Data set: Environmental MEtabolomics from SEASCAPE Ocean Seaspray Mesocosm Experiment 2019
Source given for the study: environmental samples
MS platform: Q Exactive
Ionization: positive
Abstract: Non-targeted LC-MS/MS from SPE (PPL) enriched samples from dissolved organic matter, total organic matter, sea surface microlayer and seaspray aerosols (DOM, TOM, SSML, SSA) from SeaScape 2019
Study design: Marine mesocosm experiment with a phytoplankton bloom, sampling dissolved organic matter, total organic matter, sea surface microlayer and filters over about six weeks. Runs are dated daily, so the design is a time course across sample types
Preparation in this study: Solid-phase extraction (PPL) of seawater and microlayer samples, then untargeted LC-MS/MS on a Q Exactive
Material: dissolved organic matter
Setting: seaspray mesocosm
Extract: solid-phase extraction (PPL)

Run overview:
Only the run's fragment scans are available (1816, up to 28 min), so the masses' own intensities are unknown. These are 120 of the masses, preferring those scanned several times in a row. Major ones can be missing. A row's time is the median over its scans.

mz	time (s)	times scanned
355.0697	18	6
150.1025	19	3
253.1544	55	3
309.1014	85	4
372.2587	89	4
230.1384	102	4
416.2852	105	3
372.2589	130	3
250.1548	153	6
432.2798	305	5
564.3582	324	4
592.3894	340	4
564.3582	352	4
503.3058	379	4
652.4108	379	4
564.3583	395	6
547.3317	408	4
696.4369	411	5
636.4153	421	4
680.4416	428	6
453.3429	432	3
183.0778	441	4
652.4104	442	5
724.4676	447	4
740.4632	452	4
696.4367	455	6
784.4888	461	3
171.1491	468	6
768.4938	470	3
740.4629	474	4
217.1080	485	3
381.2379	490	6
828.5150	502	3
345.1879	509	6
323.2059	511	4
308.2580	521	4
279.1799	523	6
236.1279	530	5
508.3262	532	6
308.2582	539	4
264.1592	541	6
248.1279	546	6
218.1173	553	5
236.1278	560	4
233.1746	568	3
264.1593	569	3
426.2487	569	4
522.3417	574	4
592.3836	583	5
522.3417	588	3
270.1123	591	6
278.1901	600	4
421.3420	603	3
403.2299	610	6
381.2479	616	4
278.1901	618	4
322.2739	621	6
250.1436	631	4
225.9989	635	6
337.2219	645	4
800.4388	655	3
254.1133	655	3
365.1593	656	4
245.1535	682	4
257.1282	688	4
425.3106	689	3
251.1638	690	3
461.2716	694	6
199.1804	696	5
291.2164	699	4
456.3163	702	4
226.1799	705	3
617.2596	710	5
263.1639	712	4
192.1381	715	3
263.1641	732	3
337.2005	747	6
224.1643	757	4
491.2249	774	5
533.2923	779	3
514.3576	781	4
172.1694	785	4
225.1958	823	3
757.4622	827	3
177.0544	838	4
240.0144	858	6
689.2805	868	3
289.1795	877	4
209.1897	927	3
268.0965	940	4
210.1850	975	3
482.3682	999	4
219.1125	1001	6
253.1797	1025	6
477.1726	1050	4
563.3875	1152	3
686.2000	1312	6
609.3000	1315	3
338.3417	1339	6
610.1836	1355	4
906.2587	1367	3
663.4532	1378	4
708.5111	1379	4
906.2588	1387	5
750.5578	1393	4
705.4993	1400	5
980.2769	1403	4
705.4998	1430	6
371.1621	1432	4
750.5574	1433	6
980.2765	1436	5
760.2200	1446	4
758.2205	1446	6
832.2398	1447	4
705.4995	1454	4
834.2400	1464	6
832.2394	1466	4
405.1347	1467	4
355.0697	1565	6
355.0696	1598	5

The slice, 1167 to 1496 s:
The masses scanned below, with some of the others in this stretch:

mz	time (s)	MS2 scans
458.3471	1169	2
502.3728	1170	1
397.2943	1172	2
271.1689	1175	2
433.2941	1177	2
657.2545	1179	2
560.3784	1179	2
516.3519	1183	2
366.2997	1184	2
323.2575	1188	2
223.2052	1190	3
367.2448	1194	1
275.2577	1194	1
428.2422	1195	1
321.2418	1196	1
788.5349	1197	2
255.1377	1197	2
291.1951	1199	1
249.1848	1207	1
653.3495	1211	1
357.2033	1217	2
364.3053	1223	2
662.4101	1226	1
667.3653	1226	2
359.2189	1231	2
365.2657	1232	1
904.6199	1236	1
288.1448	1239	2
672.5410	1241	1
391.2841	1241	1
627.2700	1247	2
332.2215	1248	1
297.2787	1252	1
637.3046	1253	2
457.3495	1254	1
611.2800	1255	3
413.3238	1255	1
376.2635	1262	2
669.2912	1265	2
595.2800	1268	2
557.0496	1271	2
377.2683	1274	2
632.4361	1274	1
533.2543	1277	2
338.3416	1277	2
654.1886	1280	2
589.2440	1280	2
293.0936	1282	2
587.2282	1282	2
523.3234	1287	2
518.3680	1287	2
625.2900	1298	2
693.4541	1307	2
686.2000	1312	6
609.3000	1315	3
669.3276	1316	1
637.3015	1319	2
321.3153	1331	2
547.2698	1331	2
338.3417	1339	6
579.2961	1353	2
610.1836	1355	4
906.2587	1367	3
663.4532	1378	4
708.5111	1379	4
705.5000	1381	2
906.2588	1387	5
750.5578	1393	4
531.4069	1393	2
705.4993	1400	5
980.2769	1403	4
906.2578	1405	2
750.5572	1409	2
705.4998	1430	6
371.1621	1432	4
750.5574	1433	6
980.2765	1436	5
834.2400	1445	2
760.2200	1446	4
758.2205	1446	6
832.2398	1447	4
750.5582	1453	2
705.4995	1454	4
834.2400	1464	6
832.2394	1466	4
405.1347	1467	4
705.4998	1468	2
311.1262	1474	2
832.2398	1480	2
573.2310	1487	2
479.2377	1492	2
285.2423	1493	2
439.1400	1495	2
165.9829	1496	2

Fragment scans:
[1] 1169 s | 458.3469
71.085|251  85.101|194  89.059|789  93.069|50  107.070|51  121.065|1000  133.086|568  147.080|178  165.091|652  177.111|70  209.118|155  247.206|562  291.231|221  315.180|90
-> [M+NH4]+ of C25H44O6; a weak lead is CCCCCCCCCc1ccc(OCCOCCOCCOCCOCCO)cc1 or something close to it. Class: Benzene and substituted derivatives.
Fragment ions: m/z 315.180 C16H27O6+ | m/z 247.206 C17H27O+ | m/z 209.118 C12H17O3+ | m/z 165.091 C10H13O2+ | m/z 147.080 C10H11O+ | m/z 121.065 C8H9O+ | m/z 107.070 C4H11O3+ | m/z 93.069 C7H9+ | m/z 85.101 C6H13+ | m/z 71.085 C5H11+
Chance of each structure for C25H44O6 [M+NH4]+: CCCCCCCCCc1ccc(OCCOCCOCCOCCOCCO)cc1, p=0.17 | CCCCCCC(C)(C)c1ccc(OCCOCCOCCOCCOCCO)cc1, p=0.13 | something else, p=0.70

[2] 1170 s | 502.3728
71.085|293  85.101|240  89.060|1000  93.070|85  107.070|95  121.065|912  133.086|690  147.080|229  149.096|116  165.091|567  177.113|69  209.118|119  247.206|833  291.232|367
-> [M+NH4]+ of C27H48O7; a weak lead is CCCCCCCCCc1ccc(OCCOCCOCCOCCOCCOCCO)cc1 or something close to it. Class: Phenol ethers.
Fragment ions: m/z 247.206 C17H27O+ | m/z 165.091 C10H13O2+ | m/z 149.096 C10H13O+ | m/z 147.080 C10H11O+ | m/z 121.065 C8H9O+ | m/z 107.070 C4H11O3+ | m/z 93.070 C7H9+ | m/z 85.101 C6H13+ | m/z 71.085 C5H11+
Chance of each structure for C27H48O7 [M+NH4]+: CCCCCCCCCc1ccc(OCCOCCOCCOCCOCCOCCO)cc1, p=0.41 | CCCCCCC(C)(C)c1ccc(OCCOCCOCCOCCOCCOCCO)cc1, p=0.15 | CCCCCCCCCc1ccccc1OCCOCCOCCOCCOCCOCCO, p=0.05 | something else, p=0.39

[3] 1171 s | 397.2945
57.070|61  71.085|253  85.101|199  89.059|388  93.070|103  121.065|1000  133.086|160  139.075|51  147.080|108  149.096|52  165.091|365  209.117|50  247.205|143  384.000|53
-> C23H41O5+; most likely C23H40O5 as [M+H]+. No structure assigned.
Fragment ions: m/z 247.205 C17H27O+ | m/z 209.117 C12H17O3+ | m/z 165.091 C10H13O2+ | m/z 149.096 C10H13O+ | m/z 147.080 C10H11O+ | m/z 139.075 C8H11O2+ | m/z 121.065 C8H9O+ | m/z 93.070 C7H9+ | m/z 85.101 C6H13+ | m/z 71.085 C5H11+ | m/z 57.070 C4H9+
Chance of each structure for C23H40O5 [M+H]+: CCCCCCC(C)(C)c1ccc(OCCOCCOCCOCCO)cc1, p=0.17 | nonoxynol 4, CCCCCCCCCc1ccc(OCCOCCOCCOCCO)cc1, p=0.15 | something else, p=0.68

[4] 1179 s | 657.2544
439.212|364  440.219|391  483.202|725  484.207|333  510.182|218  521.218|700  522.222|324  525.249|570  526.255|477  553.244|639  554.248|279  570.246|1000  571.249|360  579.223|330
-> C35H37N4O9+; most likely C35H36N4O9 as [M+H]+. No structure assigned. Class: Tetrapyrroles and derivatives.
Fragment ions: m/z 579.223 C33H31N4O6+ | m/z 525.249 C31H33N4O4+ | m/z 510.182 C33H24N3O3+ | m/z 483.202 C28H27N4O4+

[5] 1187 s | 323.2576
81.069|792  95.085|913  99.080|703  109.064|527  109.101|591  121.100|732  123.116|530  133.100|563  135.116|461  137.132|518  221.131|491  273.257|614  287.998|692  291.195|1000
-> Ion formula C20H35O3+; adduct and structure open.
Fragment ions: m/z 137.132 C10H17+ | m/z 135.116 C10H15+ | m/z 133.100 C10H13+ | m/z 123.116 C9H15+ | m/z 121.100 C9H13+ | m/z 109.101 C8H13+ | m/z 109.064 C7H9O+ | m/z 99.080 C6H11O+ | m/z 95.085 C7H11+ | m/z 81.069 C6H9+

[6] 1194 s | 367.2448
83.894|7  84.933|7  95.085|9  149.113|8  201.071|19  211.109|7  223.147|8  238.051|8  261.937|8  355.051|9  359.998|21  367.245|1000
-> Tentative composition C19H36NaO5+. Another ion of the same compound would help confirm this.

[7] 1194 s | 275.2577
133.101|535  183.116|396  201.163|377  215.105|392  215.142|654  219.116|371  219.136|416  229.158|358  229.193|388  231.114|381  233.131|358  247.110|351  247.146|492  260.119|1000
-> Ion formula C16H35O3+; adduct and structure open. This scan alone may not settle the call.

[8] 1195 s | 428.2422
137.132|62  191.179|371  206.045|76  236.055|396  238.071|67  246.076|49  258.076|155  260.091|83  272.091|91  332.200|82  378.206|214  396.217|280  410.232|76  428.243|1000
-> Ion formula C25H34NO5+; adduct and structure open.
Fragment ions: m/z 428.243 precursor | m/z 410.232 C25H32NO4+ | m/z 396.217 C24H30NO4+ | m/z 378.206 C24H28NO3+ | m/z 332.200 C23H26NO+ | m/z 272.091 C15H14NO4+ | m/z 260.091 C14H14NO4+ | m/z 258.076 C14H12NO4+ | m/z 246.076 C13H12NO4+ | m/z 238.071 C11H12NO5+ | m/z 236.055 C11H10NO5+ | m/z 206.045 C10H8NO4+ | m/z 191.179 C14H23+ | m/z 137.132 C10H17+

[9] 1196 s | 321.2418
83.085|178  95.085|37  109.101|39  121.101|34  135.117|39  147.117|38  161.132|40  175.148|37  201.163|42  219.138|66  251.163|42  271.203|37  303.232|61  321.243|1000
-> C20H33O3+; most likely C20H32O3 as [M+H]+. No structure assigned.
Fragment ions: m/z 321.243 precursor | m/z 251.163 C15H23O3+ | m/z 219.138 C14H19O2+ | m/z 201.163 C15H21+ | m/z 175.148 C13H19+ | m/z 161.132 C12H17+ | m/z 147.117 C11H15+ | m/z 135.117 C10H15+ | m/z 121.101 C9H13+ | m/z 109.101 C8H13+ | m/z 95.085 C7H11+ | m/z 83.085 C6H11+

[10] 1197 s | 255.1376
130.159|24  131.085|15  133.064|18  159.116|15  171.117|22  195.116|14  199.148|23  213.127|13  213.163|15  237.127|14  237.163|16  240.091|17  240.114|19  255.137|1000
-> Ion formula C17H19O2+; adduct and structure open.
Fragment ions: m/z 255.137 precursor | m/z 240.114 C16H16O2+• | m/z 237.127 C17H17O+ | m/z 213.127 C15H17O+ | m/z 199.148 C15H19+ | m/z 195.116 C15H15+ | m/z 171.117 C13H15+ | m/z 159.116 C12H15+ | m/z 133.064 C9H9O+ | m/z 131.085 C10H11+

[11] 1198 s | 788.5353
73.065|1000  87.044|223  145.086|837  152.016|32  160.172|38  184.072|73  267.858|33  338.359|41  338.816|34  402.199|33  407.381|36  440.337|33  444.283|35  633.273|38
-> Small ions: 145.086 C7H13O3+, 87.044 C4H7O2+, 73.065 C4H9O+.

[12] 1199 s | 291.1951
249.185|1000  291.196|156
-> Ion formula C18H27O3+; adduct and structure open. This scan alone may not settle the call.
Fragment ions: m/z 291.196 precursor | m/z 249.185 C16H25O2+

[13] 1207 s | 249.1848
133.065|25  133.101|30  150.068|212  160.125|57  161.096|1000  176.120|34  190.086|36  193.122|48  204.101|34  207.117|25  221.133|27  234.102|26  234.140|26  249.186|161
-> Ion formula C16H25O2+; adduct and structure open.
Fragment ions: m/z 249.186 precursor | m/z 193.122 C12H17O2+ | m/z 161.096 C11H13O+ | m/z 150.068 C9H10O2+•

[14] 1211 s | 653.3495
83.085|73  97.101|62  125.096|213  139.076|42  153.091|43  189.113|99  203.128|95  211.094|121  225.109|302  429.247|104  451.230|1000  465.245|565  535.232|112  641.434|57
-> C32H54NaO12+; most likely C32H54O12 as [M+Na]+. No structure assigned.
Fragment ions: m/z 465.245 C23H38NaO8+ | m/z 451.230 C22H36NaO8+ | m/z 429.247 C22H37O8+ | m/z 225.109 C10H18NaO4+ | m/z 211.094 C9H16NaO4+ | m/z 203.128 C10H19O4+ | m/z 189.113 C9H17O4+ | m/z 153.091 C9H13O2+ | m/z 139.076 C8H11O2+ | m/z 125.096 C8H13O+ | m/z 97.101 C7H13+ | m/z 83.085 C6H11+

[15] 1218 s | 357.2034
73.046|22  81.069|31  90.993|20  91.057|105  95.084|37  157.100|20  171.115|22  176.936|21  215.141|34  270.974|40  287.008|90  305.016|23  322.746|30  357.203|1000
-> Tentative composition C20H30NaO4+. This scan alone may not settle the call.

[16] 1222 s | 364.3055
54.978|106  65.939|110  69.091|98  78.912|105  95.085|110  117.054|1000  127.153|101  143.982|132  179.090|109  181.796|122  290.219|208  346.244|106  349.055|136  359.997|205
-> Tentative composition C19H42NO5+. This scan alone may not settle the call.

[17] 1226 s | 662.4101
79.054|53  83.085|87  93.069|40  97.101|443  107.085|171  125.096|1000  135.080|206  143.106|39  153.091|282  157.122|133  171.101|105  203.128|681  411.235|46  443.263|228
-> C33H60NO12+; most likely C33H56O12 as [M+NH4]+. No structure assigned.
Fragment ions: m/z 443.263 C23H39O8+ | m/z 203.128 C10H19O4+ | m/z 171.101 C9H15O3+ | m/z 157.122 C9H17O2+ | m/z 153.091 C9H13O2+ | m/z 135.080 C9H11O+ | m/z 125.096 C8H13O+ | m/z 107.085 C8H11+ | m/z 97.101 C7H13+ | m/z 83.085 C6H11+ | m/z 79.054 C6H7+
Chance of each structure for C33H56O12 [M+NH4]+: COC(=O)CCCCCCCC(=O)OCC(COC(=O)CCCCCCCC(=O)OC)OC(=O)CCCCCCCC(=O)OC (in silico), p=0.17 | something else, p=0.83

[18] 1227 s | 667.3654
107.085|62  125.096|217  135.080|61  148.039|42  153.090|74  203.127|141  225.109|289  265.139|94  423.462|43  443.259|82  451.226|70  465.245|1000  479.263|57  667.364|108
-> Elutes with scan 17, and the two masses fit one molecule, C33H56O12, as [M+NH4]+ there and [M+Na]+ here. That would make the ion C33H56NaO12+.
Fragment ions: m/z 667.364 precursor | m/z 479.263 C26H39O8+ | m/z 465.245 C23H38NaO8+ | m/z 225.109 C10H18NaO4+ | m/z 203.127 C10H19O4+ | m/z 153.090 C9H13O2+ | m/z 135.080 C9H11O+ | m/z 125.096 C8H13O+ | m/z 107.085 C8H11+
Chance of each structure for C33H56O12 [M+Na]+: COC(=O)CCCCCCCC(=O)OCC(COC(=O)CCCCCCCC(=O)OC)OC(=O)CCCCCCCC(=O)OC (in silico), p=0.20 | something else, p=0.80

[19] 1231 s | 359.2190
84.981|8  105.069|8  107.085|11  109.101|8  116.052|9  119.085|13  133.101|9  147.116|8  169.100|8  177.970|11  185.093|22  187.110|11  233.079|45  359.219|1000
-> Ion formula C20H32NaO4+; adduct and structure open.
Fragment ions: m/z 359.219 precursor | m/z 233.079 C11H14NaO4+ | m/z 187.110 C11H16NaO+ | m/z 185.093 C11H14NaO+ | m/z 169.100 C13H13+ | m/z 147.116 C11H15+ | m/z 133.101 C10H13+ | m/z 119.085 C9H11+ | m/z 109.101 C8H13+ | m/z 107.085 C8H11+ | m/z 105.069 C8H9+

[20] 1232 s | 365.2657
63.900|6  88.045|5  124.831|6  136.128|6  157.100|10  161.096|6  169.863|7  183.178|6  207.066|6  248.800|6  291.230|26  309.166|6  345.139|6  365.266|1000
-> Tentative composition C20H38NaO4+. Another ion of the same compound would help confirm this.

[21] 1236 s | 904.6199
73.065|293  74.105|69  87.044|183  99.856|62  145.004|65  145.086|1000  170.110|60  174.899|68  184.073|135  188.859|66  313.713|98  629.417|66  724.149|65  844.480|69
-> Small ions: 145.086 C7H13O3+, 87.044 C4H7O2+, 73.065 C4H9O+.

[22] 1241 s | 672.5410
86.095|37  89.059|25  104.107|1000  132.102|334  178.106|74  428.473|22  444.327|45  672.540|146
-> C38H74NO8+; most likely C38H73NO8 as [M+H]+. No structure assigned. Class: Glycerolipids.
Fragment ions: m/z 672.540 precursor | m/z 178.106 C7H16NO4+ | m/z 132.102 C6H14NO2+ | m/z 104.107 C5H14NO+

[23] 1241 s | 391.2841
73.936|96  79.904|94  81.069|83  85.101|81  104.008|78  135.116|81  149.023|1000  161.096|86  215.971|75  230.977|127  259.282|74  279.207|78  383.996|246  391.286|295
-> [M+H]+ of C24H38O4; a weak lead is Dioctyl Phthalate, CCCCCCCCOC(=O)c1ccccc1C(=O)OCCCCCCCC or something close to it. Class: Benzene and substituted derivatives.
Fragment ions: m/z 391.286 precursor | m/z 161.096 C11H13O+ | m/z 149.023 C8H5O3+ | m/z 135.116 C10H15+ | m/z 85.101 C6H13+ | m/z 81.069 C6H9+
Chance of each structure for C24H38O4 [M+H]+: Dioctyl Phthalate, CCCCCCCCOC(=O)c1ccccc1C(=O)OCCCCCCCC, p=0.04 | Diisooctyl phthalate, CC(C)CCCCCOC(=O)c1ccccc1C(=O)OCCCCCC(C)C, p=0.04 | Di-n-2-propylpentylphthalate, CCCC(CCC)COC(=O)c1ccccc1C(=O)OCC(CCC)CCC, p=0.03 | something else, p=0.89

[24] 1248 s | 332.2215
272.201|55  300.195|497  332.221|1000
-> Ion formula C20H30NO3+; adduct and structure open.
Fragment ions: m/z 332.221 precursor | m/z 300.195 C19H26NO2+ | m/z 272.201 C18H26NO+

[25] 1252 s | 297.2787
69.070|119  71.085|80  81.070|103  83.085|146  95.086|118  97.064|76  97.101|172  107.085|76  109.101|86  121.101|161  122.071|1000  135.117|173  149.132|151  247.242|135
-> Ion formula C19H37O2+; adduct and structure open.
Fragment ions: m/z 247.242 C18H31+ | m/z 149.132 C11H17+ | m/z 135.117 C10H15+ | m/z 121.101 C9H13+ | m/z 109.101 C8H13+ | m/z 107.085 C8H11+ | m/z 97.101 C7H13+ | m/z 97.064 C6H9O+ | m/z 95.086 C7H11+ | m/z 83.085 C6H11+ | m/z 81.070 C6H9+ | m/z 71.085 C5H11+ | m/z 69.070 C5H9+

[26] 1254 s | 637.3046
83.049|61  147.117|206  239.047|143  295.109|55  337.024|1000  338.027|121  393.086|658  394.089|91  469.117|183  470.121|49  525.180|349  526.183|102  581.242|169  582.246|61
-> C33H51O8P2+; most likely C33H50O8P2 as [M+H]+. No structure assigned. Class: Organic phosphoric acids and derivatives.
Fragment ions: m/z 581.242 C29H43O8P2+ | m/z 525.180 C25H35O8P2+ | m/z 469.117 C21H27O8P2+ | m/z 393.086 C15H23O8P2+ | m/z 337.024 C11H15O8P2+ | m/z 295.109 C15H20O4P+ | m/z 239.047 C11H12O4P+ | m/z 147.117 C11H15+ | m/z 83.049 C5H7O+
Chance of each structure for C33H50O8P2 [M+H]+: CC(C)(C)c1ccc(OP2(=O)OCC3(CO2)COP(=O)(Oc2ccc(C(C)(C)C)cc2C(C)(C)C)OC3)c(C(C)(C)C)c1, p=0.48 | something else, p=0.52

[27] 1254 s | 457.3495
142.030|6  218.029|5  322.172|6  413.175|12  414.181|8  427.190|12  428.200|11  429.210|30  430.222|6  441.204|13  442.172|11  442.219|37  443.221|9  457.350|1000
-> Ion formula C24H50NaO6+; adduct and structure open. Another ion of the same compound would help confirm this.

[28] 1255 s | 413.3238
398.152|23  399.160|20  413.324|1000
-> Ion formula C22H46NaO5+; adduct and structure open. Another ion of the same compound would help confirm this.

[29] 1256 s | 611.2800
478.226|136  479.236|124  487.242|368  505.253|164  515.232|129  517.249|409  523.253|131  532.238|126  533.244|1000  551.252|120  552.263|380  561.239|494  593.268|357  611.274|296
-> Neutral losses: H2O to 593.268.

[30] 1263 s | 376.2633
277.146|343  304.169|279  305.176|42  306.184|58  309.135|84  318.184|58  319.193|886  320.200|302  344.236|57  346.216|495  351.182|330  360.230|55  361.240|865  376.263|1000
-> Ion formula C26H34NO+; adduct and structure open.
Fragment ions: m/z 376.263 precursor | m/z 361.240 C25H31NO+• | m/z 346.216 C24H28NO+ | m/z 344.236 C25H30N+ | m/z 320.200 C22H26NO+ | m/z 319.193 C22H25NO+• | m/z 318.184 C22H24NO+ | m/z 306.184 C21H24NO+ | m/z 304.169 C21H22NO+ | m/z 277.146 C19H19NO+•

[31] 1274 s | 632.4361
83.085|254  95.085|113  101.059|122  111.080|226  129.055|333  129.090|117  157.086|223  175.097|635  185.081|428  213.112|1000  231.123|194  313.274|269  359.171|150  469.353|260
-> Ion formula C33H62NO10+; adduct and structure open. Class: Glycerolipids.
Fragment ions: m/z 469.353 C30H47NO3+• | m/z 313.274 C19H37O3+ | m/z 231.123 C11H19O5+ | m/z 213.112 C11H17O4+ | m/z 185.081 C9H13O4+ | m/z 175.097 C8H15O4+ | m/z 157.086 C8H13O3+ | m/z 129.090 C7H13O2+ | m/z 129.055 C6H9O3+ | m/z 111.080 C7H11O+ | m/z 101.059 C5H9O2+ | m/z 95.085 C7H11+ | m/z 83.085 C6H11+

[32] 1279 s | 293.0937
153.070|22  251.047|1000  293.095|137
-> C15H18O4P+; most likely C15H17O4P as [M+H]+. No structure assigned. Class: Organic phosphoric acids and derivatives.
Fragment ions: m/z 293.095 precursor | m/z 251.047 C12H12O4P+
Chance of each structure for C15H17O4P [M+H]+: Isopropyl diphenyl phosphate, CC(C)OP(=O)(Oc1ccccc1)Oc1ccccc1, p=0.22 | something else, p=0.78

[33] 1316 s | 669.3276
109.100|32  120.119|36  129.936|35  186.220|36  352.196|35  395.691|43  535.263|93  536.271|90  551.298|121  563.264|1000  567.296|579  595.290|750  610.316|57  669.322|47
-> C38H45N4O7+; most likely C38H44N4O7 as [M+H]+. No structure assigned. Class: Tetrapyrroles and derivatives.
Fragment ions: m/z 669.322 precursor | m/z 595.290 C35H39N4O5+ | m/z 567.296 C34H39N4O4+ | m/z 563.264 C34H35N4O4+
Chance of each structure for C38H44N4O7 [M+H]+: CCc1c(C)c2[nH]c1=Cc1[nH]c3c(c1C)C(=O)C(C)(C(=O)OC)C3=C1NC(=Cc3[nH]c(c(CC(=O)OC)c3C)C=2)C(C)C1CCC(=O)OC, p=0.23 | something else, p=0.77

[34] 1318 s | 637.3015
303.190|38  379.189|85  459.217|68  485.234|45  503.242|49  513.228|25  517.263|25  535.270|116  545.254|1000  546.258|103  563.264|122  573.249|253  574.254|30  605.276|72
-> C37H41N4O6+; most likely C37H40N4O6 as [M+H]+. No structure assigned. Class: Tetrapyrroles and derivatives.
Fragment ions: m/z 605.276 C36H37N4O5+ | m/z 573.249 C35H33N4O4+ | m/z 563.264 C34H35N4O4+ | m/z 545.254 C34H33N4O3+ | m/z 535.270 C33H35N4O3+
Chance of each structure for C37H40N4O6 [M+H]+: C=Cc1c(C)c2cc3nc(c(CC(=O)OC)c4[nH]c(cc5nc(cc1[nH]2)C(C)=C5CC)c(C)c4C(=O)OC)C(CCC(=O)OC)=C3C (in silico), p=0.08 | C=Cc1cc2cc3[nH]c(cc4nc(cc5nc(cc1[nH]2)C(C)=C5CCC(=O)OC)C(CCC(=O)OC)=C4C)c(C)c3CCC(=O)OC, p=0.03 | something else, p=0.89

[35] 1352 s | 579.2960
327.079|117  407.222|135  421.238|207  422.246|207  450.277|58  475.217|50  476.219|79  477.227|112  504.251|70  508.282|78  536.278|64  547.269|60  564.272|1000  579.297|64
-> C35H39N4O4+; most likely C35H38N4O4 as [M+H]+. No structure assigned. Class: Tetrapyrroles and derivatives.
Fragment ions: m/z 579.297 precursor | m/z 564.272 C34H36N4O4+• | m/z 547.269 C34H35N4O3+ | m/z 477.227 C30H29N4O2+ | m/z 422.246 C30H32NO+
Chance of each structure for C35H38N4O4 [M+H]+: CCC1=C(C)C2=NC1=CC1=C(C)C3=C(O)CC(=C4NC(=C(C)C5=NC(=C2)C(C(C)=O)=C5C)C(C)C4CCC(=O)OC)C3=N1, p=0.13 | CCC(O)=C1C2=NC(=C1C)C=C1NC(=C3CC(=O)C4=C(C)C(=CC5=NC(=C2)C(C)=C5CC)N=C34)C(CCC(=O)OC)C1C, p=0.06 | something else, p=0.81

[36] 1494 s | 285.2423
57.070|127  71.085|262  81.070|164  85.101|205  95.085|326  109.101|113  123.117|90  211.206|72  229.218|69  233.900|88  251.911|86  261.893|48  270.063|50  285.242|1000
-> Ion formula C17H33O3+; adduct and structure open.
Fragment ions: m/z 285.242 precursor | m/z 211.206 C14H27O+ | m/z 123.117 C9H15+ | m/z 109.101 C8H13+ | m/z 95.085 C7H11+ | m/z 85.101 C6H13+ | m/z 81.070 C6H9+ | m/z 71.085 C5H11+ | m/z 57.070 C4H9+

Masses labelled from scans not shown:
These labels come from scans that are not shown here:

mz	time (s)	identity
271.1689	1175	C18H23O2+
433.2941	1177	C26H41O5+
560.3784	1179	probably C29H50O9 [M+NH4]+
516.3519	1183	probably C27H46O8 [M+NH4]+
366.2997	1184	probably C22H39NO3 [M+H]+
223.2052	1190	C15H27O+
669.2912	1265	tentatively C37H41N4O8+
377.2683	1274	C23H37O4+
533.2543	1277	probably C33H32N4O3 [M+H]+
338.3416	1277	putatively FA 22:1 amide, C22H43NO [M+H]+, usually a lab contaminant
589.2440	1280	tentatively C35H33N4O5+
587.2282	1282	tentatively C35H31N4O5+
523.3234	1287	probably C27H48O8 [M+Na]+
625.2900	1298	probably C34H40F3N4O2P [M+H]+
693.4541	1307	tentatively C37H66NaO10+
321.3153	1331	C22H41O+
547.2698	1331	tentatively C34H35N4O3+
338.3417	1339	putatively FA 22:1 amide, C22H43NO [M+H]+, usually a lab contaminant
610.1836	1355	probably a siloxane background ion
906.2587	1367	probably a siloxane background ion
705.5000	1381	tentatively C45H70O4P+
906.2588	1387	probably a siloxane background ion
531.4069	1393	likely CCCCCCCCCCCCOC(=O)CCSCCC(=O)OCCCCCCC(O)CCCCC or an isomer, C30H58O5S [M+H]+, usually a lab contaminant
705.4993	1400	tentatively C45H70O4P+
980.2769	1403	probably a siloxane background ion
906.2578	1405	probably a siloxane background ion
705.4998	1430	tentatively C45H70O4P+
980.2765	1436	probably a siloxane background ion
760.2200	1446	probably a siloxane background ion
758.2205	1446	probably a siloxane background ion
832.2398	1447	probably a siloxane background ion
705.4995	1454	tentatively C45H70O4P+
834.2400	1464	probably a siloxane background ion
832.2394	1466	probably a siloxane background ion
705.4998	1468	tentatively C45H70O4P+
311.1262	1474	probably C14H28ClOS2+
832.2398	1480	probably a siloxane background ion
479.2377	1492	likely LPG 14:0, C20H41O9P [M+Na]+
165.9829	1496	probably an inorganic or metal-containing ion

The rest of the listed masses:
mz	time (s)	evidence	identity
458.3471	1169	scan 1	tentatively CCCCCCCCCc1ccc(OCCOCCOCCOCCOCCO)cc1 or an isomer, C25H44O6 [M+NH4]+, usually a lab contaminant
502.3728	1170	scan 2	tentatively CCCCCCCCCc1ccc(OCCOCCOCCOCCOCCOCCO)cc1 or an isomer, C27H48O7 [M+NH4]+, usually a lab contaminant
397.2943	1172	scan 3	probably C23H40O5 [M+H]+
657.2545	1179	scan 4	probably C35H36N4O9 [M+H]+
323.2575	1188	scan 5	C20H35O3+
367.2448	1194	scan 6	tentatively C19H36NaO5+
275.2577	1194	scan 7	probably C16H35O3+
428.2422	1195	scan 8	C25H34NO5+
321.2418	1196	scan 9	probably C20H32O3 [M+H]+
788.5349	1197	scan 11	not assigned
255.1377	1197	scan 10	C17H19O2+
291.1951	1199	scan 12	probably C18H27O3+
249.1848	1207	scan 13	C16H25O2+
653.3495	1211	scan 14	probably C32H54O12 [M+Na]+
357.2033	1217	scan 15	tentatively C20H30NaO4+
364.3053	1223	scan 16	tentatively C19H42NO5+
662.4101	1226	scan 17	probably C33H56O12 [M+NH4]+
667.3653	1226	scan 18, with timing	probably [M+Na]+ of the molecule that gives 662.4101 (C33H56O12)
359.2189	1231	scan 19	C20H32NaO4+
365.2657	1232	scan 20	tentatively C20H38NaO4+
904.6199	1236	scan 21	not assigned
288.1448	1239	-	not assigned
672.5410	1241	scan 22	probably C38H73NO8 [M+H]+
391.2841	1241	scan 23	tentatively Dioctyl Phthalate or an isomer, C24H38O4 [M+H]+, usually a lab contaminant
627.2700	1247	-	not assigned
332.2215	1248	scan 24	C20H30NO3+
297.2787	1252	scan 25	C19H37O2+
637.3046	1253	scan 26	probably C33H50O8P2 [M+H]+
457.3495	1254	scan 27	probably C24H50NaO6+
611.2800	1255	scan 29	not assigned
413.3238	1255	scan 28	probably C22H46NaO5+
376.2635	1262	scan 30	C26H34NO+
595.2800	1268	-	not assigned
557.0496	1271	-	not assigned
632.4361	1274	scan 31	C33H62NO10+
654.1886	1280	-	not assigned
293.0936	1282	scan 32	probably C15H17O4P [M+H]+
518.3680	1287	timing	probably [M+NH4]+ of the molecule that gives 523.3234 (C27H48O8)
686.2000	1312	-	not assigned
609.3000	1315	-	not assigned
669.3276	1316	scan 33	probably C38H44N4O7 [M+H]+
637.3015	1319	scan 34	probably C37H40N4O6 [M+H]+
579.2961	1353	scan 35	probably C35H38N4O4 [M+H]+
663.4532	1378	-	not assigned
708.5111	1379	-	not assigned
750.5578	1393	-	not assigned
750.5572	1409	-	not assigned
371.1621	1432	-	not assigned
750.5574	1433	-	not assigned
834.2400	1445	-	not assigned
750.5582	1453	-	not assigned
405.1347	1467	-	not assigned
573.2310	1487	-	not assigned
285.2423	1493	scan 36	C17H33O3+
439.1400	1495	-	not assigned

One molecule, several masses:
- At 1226 s, 2 masses probably come from one molecule, C33H56O12: 662.4101 [M+NH4]+ and 667.3653 [M+Na]+.
- At 1287 s, 2 masses probably come from one molecule, C27H48O8: 523.3234 [M+Na]+ and 518.3680 [M+NH4]+.